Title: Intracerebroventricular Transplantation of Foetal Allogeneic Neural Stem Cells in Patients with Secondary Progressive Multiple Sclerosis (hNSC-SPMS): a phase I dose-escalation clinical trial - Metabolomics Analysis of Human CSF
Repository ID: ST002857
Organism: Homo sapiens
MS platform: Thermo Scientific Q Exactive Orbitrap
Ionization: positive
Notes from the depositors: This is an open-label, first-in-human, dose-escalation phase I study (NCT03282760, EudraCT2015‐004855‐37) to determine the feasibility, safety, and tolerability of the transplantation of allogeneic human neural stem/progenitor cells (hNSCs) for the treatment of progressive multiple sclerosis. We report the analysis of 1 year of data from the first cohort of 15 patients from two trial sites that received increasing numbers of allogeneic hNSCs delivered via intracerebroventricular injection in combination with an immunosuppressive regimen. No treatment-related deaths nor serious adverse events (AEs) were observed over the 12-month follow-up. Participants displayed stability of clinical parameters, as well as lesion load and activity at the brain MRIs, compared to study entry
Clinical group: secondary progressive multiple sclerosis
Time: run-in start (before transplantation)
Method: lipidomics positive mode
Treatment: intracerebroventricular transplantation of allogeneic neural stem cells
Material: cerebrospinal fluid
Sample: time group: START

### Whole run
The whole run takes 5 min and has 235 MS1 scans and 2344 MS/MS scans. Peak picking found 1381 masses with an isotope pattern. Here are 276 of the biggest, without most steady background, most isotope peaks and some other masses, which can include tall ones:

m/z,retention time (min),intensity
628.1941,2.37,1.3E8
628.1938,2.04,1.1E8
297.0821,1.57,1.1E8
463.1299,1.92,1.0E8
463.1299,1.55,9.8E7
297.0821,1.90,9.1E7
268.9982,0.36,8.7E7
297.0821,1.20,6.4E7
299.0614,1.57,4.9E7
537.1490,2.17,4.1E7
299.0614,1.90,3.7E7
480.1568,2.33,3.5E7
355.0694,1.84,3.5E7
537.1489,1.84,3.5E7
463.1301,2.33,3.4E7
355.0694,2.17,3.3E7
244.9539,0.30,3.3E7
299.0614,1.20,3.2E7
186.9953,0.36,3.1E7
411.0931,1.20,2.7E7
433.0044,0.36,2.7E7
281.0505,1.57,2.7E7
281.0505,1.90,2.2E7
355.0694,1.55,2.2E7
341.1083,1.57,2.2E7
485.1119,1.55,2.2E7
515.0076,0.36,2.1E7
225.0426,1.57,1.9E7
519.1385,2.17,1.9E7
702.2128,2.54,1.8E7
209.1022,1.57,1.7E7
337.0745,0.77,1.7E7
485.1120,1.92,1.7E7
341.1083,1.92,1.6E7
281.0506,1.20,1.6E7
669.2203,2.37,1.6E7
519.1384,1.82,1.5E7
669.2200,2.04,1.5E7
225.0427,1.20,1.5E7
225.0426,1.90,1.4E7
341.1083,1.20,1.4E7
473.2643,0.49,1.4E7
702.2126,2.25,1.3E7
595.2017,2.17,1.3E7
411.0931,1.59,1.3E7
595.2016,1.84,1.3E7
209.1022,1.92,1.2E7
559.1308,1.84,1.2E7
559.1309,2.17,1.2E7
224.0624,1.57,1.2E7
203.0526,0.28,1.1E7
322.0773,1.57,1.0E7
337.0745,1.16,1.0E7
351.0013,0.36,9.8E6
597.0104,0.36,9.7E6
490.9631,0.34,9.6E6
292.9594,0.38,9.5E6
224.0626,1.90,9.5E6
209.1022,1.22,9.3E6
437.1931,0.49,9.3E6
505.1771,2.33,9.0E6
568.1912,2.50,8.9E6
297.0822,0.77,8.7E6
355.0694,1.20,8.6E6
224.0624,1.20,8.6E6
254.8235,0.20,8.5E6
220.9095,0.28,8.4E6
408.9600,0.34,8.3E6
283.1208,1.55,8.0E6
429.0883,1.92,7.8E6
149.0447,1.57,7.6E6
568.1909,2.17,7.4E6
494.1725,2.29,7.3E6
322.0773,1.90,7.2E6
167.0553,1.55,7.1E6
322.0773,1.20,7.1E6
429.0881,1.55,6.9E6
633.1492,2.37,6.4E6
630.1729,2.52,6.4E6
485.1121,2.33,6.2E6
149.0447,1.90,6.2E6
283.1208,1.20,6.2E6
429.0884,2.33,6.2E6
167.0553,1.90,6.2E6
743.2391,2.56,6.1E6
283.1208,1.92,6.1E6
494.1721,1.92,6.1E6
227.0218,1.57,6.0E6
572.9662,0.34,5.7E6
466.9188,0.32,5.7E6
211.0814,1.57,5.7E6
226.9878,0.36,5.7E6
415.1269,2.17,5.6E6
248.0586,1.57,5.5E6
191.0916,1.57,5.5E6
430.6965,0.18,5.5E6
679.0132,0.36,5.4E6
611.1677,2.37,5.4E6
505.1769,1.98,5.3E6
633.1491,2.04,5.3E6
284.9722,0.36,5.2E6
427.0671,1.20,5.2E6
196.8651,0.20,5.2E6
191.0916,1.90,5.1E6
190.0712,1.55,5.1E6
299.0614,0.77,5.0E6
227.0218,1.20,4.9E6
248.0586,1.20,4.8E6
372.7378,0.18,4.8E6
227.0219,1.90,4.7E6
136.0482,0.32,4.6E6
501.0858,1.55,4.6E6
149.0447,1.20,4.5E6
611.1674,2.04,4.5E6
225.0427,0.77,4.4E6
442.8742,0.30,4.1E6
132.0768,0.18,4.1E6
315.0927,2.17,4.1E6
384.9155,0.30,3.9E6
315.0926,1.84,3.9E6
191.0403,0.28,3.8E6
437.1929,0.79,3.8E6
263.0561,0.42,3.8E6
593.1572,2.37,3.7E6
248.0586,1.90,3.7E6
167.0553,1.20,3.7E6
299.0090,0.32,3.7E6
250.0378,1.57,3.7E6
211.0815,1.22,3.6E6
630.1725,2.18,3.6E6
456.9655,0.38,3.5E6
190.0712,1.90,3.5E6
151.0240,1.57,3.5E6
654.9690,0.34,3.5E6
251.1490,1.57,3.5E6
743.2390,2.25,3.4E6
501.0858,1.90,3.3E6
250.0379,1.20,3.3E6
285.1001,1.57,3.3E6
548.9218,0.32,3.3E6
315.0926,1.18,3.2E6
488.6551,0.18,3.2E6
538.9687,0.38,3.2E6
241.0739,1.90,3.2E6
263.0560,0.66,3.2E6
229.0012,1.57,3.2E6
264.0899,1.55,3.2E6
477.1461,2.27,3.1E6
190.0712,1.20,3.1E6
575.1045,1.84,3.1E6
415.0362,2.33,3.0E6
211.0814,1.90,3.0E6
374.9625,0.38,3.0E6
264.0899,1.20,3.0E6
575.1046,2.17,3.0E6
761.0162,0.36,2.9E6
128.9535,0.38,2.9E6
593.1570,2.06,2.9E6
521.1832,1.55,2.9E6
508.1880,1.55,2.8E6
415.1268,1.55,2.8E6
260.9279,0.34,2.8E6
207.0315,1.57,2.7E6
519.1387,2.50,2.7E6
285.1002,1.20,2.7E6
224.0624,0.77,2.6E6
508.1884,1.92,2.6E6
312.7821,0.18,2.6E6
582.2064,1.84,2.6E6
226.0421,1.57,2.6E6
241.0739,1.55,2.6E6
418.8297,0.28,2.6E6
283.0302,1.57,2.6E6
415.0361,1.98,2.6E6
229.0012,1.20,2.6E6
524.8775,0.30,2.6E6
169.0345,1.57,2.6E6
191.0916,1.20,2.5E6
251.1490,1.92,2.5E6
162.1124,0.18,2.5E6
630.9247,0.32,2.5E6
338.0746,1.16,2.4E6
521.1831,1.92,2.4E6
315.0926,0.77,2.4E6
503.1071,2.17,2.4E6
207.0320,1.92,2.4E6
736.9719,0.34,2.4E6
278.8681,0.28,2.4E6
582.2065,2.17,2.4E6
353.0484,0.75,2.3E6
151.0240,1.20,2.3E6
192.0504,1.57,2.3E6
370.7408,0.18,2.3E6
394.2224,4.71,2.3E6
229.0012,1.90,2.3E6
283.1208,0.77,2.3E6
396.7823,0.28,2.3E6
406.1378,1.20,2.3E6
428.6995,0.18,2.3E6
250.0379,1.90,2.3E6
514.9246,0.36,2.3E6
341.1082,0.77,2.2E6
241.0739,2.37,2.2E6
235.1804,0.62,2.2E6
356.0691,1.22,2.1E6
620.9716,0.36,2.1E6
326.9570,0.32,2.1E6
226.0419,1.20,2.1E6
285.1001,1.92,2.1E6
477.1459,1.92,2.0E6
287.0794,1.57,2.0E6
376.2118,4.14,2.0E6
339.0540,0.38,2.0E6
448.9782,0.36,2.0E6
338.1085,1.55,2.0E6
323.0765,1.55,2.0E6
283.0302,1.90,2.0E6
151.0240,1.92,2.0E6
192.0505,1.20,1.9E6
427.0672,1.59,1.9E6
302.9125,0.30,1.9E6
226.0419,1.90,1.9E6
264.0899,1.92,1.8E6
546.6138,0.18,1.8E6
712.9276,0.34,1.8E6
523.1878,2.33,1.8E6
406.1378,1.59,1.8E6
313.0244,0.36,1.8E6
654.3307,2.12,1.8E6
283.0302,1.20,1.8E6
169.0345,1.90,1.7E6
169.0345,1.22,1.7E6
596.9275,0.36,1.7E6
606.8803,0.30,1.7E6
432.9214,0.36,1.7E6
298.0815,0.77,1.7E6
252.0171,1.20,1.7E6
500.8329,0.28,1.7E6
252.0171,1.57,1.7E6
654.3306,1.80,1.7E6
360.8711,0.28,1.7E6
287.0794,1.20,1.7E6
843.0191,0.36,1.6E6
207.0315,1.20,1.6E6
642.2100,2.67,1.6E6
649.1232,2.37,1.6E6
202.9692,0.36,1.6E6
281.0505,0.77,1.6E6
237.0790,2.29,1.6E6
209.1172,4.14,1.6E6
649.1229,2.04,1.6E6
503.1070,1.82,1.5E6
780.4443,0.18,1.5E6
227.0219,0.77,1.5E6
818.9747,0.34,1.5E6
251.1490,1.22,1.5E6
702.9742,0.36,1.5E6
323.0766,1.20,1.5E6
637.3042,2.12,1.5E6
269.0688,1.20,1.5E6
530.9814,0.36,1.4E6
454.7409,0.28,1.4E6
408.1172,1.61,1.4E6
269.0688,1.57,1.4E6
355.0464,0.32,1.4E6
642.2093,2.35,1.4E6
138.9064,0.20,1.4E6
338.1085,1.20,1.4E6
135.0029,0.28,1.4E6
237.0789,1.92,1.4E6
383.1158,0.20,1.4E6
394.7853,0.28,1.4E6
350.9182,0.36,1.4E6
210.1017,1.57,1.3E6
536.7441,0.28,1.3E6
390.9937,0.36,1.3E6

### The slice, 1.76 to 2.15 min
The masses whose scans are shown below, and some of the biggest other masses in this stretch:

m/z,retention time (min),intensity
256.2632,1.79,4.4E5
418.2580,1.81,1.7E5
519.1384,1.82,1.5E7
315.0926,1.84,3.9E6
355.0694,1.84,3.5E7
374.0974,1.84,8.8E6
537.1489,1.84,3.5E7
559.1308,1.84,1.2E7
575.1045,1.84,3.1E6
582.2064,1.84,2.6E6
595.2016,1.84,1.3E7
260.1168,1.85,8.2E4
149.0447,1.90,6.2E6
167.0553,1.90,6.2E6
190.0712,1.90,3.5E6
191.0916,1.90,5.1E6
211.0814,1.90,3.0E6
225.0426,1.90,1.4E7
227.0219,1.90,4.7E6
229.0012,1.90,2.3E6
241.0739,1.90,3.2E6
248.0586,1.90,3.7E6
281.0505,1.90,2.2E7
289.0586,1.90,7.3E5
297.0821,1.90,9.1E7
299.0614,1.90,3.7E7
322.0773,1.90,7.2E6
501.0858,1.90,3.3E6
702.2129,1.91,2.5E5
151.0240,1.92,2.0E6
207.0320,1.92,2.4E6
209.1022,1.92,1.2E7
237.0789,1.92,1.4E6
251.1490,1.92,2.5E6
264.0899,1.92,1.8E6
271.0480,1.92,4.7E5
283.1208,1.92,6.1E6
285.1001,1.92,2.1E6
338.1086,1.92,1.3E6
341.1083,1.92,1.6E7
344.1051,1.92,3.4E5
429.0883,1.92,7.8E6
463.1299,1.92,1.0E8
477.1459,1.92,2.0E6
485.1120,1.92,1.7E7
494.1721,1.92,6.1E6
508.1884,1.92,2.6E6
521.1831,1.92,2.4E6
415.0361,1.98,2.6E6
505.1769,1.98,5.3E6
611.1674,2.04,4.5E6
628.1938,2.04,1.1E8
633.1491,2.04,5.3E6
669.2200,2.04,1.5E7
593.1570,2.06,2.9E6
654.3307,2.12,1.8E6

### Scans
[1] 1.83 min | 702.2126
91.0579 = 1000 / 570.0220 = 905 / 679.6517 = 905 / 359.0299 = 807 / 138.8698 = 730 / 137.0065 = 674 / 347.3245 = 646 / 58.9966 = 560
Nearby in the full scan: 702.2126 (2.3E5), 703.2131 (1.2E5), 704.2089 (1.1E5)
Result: Reads as siloxane background ion. This scan alone may not settle the call. Confidence 0.93.

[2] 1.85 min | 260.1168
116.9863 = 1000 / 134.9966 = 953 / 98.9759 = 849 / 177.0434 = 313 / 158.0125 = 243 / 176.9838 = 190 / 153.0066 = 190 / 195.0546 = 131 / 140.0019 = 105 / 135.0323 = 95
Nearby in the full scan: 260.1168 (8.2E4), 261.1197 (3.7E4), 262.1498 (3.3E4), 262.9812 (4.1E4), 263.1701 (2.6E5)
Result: Likely calcium adduct ion: CaC10H22NO4+. Confidence 0.93.

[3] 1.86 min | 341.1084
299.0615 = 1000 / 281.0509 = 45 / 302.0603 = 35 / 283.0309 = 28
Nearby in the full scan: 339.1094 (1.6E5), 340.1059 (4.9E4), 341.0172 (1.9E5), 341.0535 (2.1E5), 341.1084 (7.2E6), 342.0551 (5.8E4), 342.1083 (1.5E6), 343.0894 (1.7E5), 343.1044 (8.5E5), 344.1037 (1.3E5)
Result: Reads as siloxane background ion. Confidence 0.95.

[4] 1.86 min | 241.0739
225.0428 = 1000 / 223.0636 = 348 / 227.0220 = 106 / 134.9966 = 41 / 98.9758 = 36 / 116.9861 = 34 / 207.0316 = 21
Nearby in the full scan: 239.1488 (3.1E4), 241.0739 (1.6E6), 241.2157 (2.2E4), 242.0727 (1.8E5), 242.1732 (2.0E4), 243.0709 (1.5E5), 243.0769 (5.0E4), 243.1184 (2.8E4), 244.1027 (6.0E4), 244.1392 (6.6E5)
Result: Reads as siloxane background ion. Confidence 0.95.

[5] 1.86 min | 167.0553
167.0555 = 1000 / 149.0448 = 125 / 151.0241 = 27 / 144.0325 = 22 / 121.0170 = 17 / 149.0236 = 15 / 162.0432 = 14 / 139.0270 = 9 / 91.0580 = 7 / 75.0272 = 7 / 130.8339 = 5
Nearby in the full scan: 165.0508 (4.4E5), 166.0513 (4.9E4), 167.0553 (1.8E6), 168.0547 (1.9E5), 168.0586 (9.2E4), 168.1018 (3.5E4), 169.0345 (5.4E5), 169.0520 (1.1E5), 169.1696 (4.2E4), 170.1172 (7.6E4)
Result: [M+H]+ of C5H10O6; best candidate, uncertain: Xylonic acid, O=C(O)C(O)C(O)C(O)CO. Confidence 0.70.
Candidates for C5H10O6 [M+H]+, with the chance of each:
Xylonic acid, O=C(O)C(O)C(O)C(O)CO, p=70%
none of these, p=30%
Peak formulas, by exact mass:
149.0448: C5H9O5+ loss of H2O
151.0241: C4H7O6+ loss of CH4
167.0555: C5H11O6+ precursor

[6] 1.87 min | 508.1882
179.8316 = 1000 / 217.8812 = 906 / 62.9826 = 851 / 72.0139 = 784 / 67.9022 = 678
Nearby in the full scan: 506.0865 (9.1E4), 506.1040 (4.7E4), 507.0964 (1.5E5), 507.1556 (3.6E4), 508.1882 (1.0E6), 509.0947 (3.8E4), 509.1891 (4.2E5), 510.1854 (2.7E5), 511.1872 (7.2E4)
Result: Reads as siloxane background ion. This scan alone may not settle the call. Confidence 0.93.

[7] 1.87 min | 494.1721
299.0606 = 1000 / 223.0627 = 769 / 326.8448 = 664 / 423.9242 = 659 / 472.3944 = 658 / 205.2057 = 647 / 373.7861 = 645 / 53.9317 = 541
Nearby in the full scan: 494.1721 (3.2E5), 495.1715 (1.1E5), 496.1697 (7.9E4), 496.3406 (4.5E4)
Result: Reads as siloxane background ion. This scan alone may not settle the call. Confidence 0.93.

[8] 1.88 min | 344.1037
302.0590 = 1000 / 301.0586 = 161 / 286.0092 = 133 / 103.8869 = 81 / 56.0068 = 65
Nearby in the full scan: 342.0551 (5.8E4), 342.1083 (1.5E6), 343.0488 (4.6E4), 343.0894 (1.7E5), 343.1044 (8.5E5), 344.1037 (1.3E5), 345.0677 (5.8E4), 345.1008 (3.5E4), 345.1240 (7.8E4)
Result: Tentative formulas, best first: C18H19NO4P+, score 0.10.

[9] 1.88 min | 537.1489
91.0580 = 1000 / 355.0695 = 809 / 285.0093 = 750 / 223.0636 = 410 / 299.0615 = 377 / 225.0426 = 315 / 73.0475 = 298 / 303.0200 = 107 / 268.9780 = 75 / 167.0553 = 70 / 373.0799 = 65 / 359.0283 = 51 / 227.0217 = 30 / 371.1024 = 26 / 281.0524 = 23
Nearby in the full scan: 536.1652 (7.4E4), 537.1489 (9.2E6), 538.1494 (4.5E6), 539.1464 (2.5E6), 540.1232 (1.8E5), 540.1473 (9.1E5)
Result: Reads as siloxane background ion. Confidence 0.95.

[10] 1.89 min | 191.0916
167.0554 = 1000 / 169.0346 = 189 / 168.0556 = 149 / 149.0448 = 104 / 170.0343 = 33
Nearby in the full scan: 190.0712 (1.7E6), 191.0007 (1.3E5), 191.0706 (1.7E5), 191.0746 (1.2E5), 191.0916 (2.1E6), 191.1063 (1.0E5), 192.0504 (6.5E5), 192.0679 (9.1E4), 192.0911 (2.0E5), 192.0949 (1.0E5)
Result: Reads as siloxane background ion. Confidence 0.95.

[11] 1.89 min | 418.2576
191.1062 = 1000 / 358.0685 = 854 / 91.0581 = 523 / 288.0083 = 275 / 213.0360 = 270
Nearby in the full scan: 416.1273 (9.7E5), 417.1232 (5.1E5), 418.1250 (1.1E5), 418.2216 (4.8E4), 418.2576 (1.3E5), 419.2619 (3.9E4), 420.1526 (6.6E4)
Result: Tentative composition C24H36NO5+. This scan alone may not settle the call. Much of the strong signal is not assigned to this ion. The spectrum may be mixed.

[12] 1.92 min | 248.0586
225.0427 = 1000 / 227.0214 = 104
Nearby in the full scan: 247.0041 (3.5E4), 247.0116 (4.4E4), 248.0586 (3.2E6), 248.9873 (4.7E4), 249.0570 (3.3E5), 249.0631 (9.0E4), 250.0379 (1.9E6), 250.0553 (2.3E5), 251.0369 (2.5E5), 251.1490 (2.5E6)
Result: Reads as siloxane background ion. This scan alone may not settle the call. Confidence 0.93.

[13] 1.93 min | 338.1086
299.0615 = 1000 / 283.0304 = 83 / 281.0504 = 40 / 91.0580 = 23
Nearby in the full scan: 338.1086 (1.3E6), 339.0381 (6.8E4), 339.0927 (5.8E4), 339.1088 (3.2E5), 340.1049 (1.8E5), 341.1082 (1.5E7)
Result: Reads as siloxane background ion. Confidence 0.95.

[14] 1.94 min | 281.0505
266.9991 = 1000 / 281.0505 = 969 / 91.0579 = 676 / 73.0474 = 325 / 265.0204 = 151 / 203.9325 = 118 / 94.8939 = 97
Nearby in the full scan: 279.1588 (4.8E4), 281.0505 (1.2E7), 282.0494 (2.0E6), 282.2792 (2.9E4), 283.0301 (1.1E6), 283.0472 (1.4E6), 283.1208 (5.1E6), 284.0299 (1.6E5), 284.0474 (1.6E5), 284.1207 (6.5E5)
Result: Reads as siloxane background ion. Confidence 0.95.

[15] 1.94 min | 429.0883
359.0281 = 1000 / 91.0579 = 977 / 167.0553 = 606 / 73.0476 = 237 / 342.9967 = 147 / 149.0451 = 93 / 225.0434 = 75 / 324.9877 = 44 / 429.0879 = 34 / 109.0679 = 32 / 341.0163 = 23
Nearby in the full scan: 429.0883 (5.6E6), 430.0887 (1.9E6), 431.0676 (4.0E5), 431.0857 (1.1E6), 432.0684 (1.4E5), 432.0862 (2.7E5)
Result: Reads as siloxane background ion. Confidence 0.95.

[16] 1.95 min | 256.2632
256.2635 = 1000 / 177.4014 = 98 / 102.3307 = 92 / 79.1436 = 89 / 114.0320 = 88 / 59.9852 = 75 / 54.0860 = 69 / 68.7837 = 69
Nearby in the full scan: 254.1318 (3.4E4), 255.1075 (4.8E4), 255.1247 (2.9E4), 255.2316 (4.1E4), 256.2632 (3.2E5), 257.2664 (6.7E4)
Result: Tentative composition C16H34NO+. This scan alone may not settle the call.

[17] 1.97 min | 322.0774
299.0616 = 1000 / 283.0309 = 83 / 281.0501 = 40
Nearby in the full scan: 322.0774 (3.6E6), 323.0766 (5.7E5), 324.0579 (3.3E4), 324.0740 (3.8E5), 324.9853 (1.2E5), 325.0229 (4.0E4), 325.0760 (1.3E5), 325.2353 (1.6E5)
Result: Reads as siloxane background ion. Confidence 0.95.

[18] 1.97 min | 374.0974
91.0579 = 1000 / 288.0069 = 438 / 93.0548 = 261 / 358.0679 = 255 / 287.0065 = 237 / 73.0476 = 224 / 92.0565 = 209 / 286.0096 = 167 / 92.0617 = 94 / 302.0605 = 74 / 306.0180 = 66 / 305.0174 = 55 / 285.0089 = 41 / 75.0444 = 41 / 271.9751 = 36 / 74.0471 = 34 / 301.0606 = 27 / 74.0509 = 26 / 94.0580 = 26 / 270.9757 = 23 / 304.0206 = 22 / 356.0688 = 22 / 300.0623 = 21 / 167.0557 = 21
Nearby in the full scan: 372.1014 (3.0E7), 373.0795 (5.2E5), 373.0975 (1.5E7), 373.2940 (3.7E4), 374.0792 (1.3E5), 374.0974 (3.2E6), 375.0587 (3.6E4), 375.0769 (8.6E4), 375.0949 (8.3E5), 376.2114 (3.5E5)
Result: Tentative formulas, best first: C15H18F2N3O4S+, score 0.60. Top candidate: [M+H]+ of C15H17F2N3O4S. Assuming C15H18F2N3O4S+: peaks explained: 358.0679 C14H14F2N3O4S+, 302.0605 C11H13FN3O4S+, 286.0096 C10H6F2N3O3S+, 93.0548 C3H9O3+, 91.0579 C4H11S+, 75.0444 C3H7O2+.

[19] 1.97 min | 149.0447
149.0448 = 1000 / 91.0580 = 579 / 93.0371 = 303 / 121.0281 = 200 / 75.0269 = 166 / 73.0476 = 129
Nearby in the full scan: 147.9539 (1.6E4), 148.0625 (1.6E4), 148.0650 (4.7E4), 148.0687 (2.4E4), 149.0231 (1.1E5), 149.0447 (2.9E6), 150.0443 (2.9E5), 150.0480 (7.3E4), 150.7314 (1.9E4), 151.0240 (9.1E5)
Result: Elutes with scan 5, and together they fit one molecule, C5H10O6, as [M+H]+ there and [M+H-H2O]+ here. That would make the ion C5H9O5+.

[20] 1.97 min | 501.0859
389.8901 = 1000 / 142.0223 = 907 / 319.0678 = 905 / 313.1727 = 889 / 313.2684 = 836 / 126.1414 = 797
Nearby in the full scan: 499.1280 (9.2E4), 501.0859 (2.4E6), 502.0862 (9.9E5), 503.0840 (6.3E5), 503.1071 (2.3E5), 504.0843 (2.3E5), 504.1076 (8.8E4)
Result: Tentative composition C23H21F3KN2O3S+. Another ion of the same compound would help confirm this.

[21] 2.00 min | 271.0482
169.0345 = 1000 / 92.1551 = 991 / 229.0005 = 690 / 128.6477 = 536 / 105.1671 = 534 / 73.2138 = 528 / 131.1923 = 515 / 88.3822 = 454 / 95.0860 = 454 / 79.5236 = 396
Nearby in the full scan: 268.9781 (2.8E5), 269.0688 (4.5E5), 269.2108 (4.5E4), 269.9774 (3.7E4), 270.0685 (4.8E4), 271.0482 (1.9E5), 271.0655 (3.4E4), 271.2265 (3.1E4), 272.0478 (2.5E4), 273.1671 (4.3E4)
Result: Tentative composition C11H12ClN2O4+. Another ion of the same compound would help confirm this. Much of the strong signal is not assigned to this ion.

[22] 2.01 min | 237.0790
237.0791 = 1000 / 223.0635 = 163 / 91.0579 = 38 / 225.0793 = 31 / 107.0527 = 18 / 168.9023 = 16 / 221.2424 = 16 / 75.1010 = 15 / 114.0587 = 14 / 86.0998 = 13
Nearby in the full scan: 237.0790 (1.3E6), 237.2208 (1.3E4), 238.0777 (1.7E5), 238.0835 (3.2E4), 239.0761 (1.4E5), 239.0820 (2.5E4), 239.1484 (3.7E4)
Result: Reads as siloxane background ion. Confidence 0.95.

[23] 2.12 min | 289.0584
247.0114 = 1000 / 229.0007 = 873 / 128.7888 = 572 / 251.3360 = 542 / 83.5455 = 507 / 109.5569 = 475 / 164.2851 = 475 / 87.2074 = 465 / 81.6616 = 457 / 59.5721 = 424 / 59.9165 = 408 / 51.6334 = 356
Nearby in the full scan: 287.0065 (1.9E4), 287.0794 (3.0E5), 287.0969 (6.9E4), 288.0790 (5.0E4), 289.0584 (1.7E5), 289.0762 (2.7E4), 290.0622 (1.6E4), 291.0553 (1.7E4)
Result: Tentative composition C11H14ClN2O5+. This scan alone may not settle the call. Much of the strong signal is not assigned to this ion.

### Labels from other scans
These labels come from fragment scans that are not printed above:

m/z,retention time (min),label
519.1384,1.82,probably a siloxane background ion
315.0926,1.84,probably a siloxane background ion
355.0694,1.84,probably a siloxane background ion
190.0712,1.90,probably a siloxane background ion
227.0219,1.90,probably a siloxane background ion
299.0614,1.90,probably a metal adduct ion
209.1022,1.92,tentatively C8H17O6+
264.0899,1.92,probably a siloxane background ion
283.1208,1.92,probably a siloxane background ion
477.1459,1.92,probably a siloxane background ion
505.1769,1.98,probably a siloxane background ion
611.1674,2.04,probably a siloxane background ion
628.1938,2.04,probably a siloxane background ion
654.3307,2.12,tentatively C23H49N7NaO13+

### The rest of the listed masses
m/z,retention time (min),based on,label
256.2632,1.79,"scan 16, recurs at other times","tentatively C16H34NO+ (perhaps background, or a peak's tail)"
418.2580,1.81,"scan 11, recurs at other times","tentatively C24H36NO5+ (the spectrum may be mixed) (perhaps background, or a peak's tail)"
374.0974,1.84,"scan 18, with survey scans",probably an isotope peak of 371.1008
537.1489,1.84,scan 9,probably a siloxane background ion
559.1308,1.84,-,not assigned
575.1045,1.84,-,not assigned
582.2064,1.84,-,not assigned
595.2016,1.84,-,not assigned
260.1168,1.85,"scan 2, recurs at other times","probably a calcium adduct ion (perhaps background, or a peak's tail)"
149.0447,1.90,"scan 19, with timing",probably [M+H-H2O]+ of the molecule that gives 167.0553 (tentatively Xylonic acid)
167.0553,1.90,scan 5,"tentatively Xylonic acid, C5H10O6 [M+H]+"
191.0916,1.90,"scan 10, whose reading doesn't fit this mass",not assigned
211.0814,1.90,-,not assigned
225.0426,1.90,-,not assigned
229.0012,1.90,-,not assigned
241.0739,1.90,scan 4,probably a siloxane background ion
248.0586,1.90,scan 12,probably a siloxane background ion
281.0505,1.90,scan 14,probably a siloxane background ion
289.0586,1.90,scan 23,tentatively C11H14ClN2O5+ (the spectrum may be mixed)
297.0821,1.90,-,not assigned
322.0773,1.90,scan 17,probably a siloxane background ion
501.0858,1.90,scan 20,"tentatively C23H21F3KN2O3S+, which with 463.1299 and 485.1120 fits [M+K]+ of C23H21F3N2O3S"
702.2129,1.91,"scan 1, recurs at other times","probably a siloxane background ion (perhaps background, or a peak's tail)"
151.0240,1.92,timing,probably an in-source fragment of the molecule that gives 167.0553 (tentatively Xylonic acid)
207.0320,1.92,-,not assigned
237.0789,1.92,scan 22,probably a siloxane background ion
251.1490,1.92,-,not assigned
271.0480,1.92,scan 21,tentatively C11H12ClN2O4+ (the spectrum may be mixed)
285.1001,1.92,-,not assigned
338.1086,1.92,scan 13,probably a siloxane background ion
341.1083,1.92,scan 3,probably a siloxane background ion
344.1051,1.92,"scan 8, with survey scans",probably an isotope peak of 341.1083
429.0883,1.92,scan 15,probably a siloxane background ion
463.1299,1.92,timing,probably [M+H]+ of the molecule that gives 501.0858 (tentatively C23H21F3N2O3S)
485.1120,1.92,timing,probably [M+Na]+ of the molecule that gives 501.0858 (tentatively C23H21F3N2O3S)
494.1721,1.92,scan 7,probably a siloxane background ion
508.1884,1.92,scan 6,probably a siloxane background ion
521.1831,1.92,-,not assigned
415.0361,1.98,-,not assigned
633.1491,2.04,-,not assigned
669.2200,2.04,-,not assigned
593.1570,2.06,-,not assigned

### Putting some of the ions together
- At 1.90 min, 3 masses probably come from one molecule, tentatively Xylonic acid (C5H10O6): 167.0553 [M+H]+, 149.0447 [M+H-H2O]+ and 151.0240 fragment.
- At 1.90 min, 3 masses probably come from one molecule, C23H21F3N2O3S: 501.0858 [M+K]+, 463.1299 [M+H]+ and 485.1120 [M+Na]+.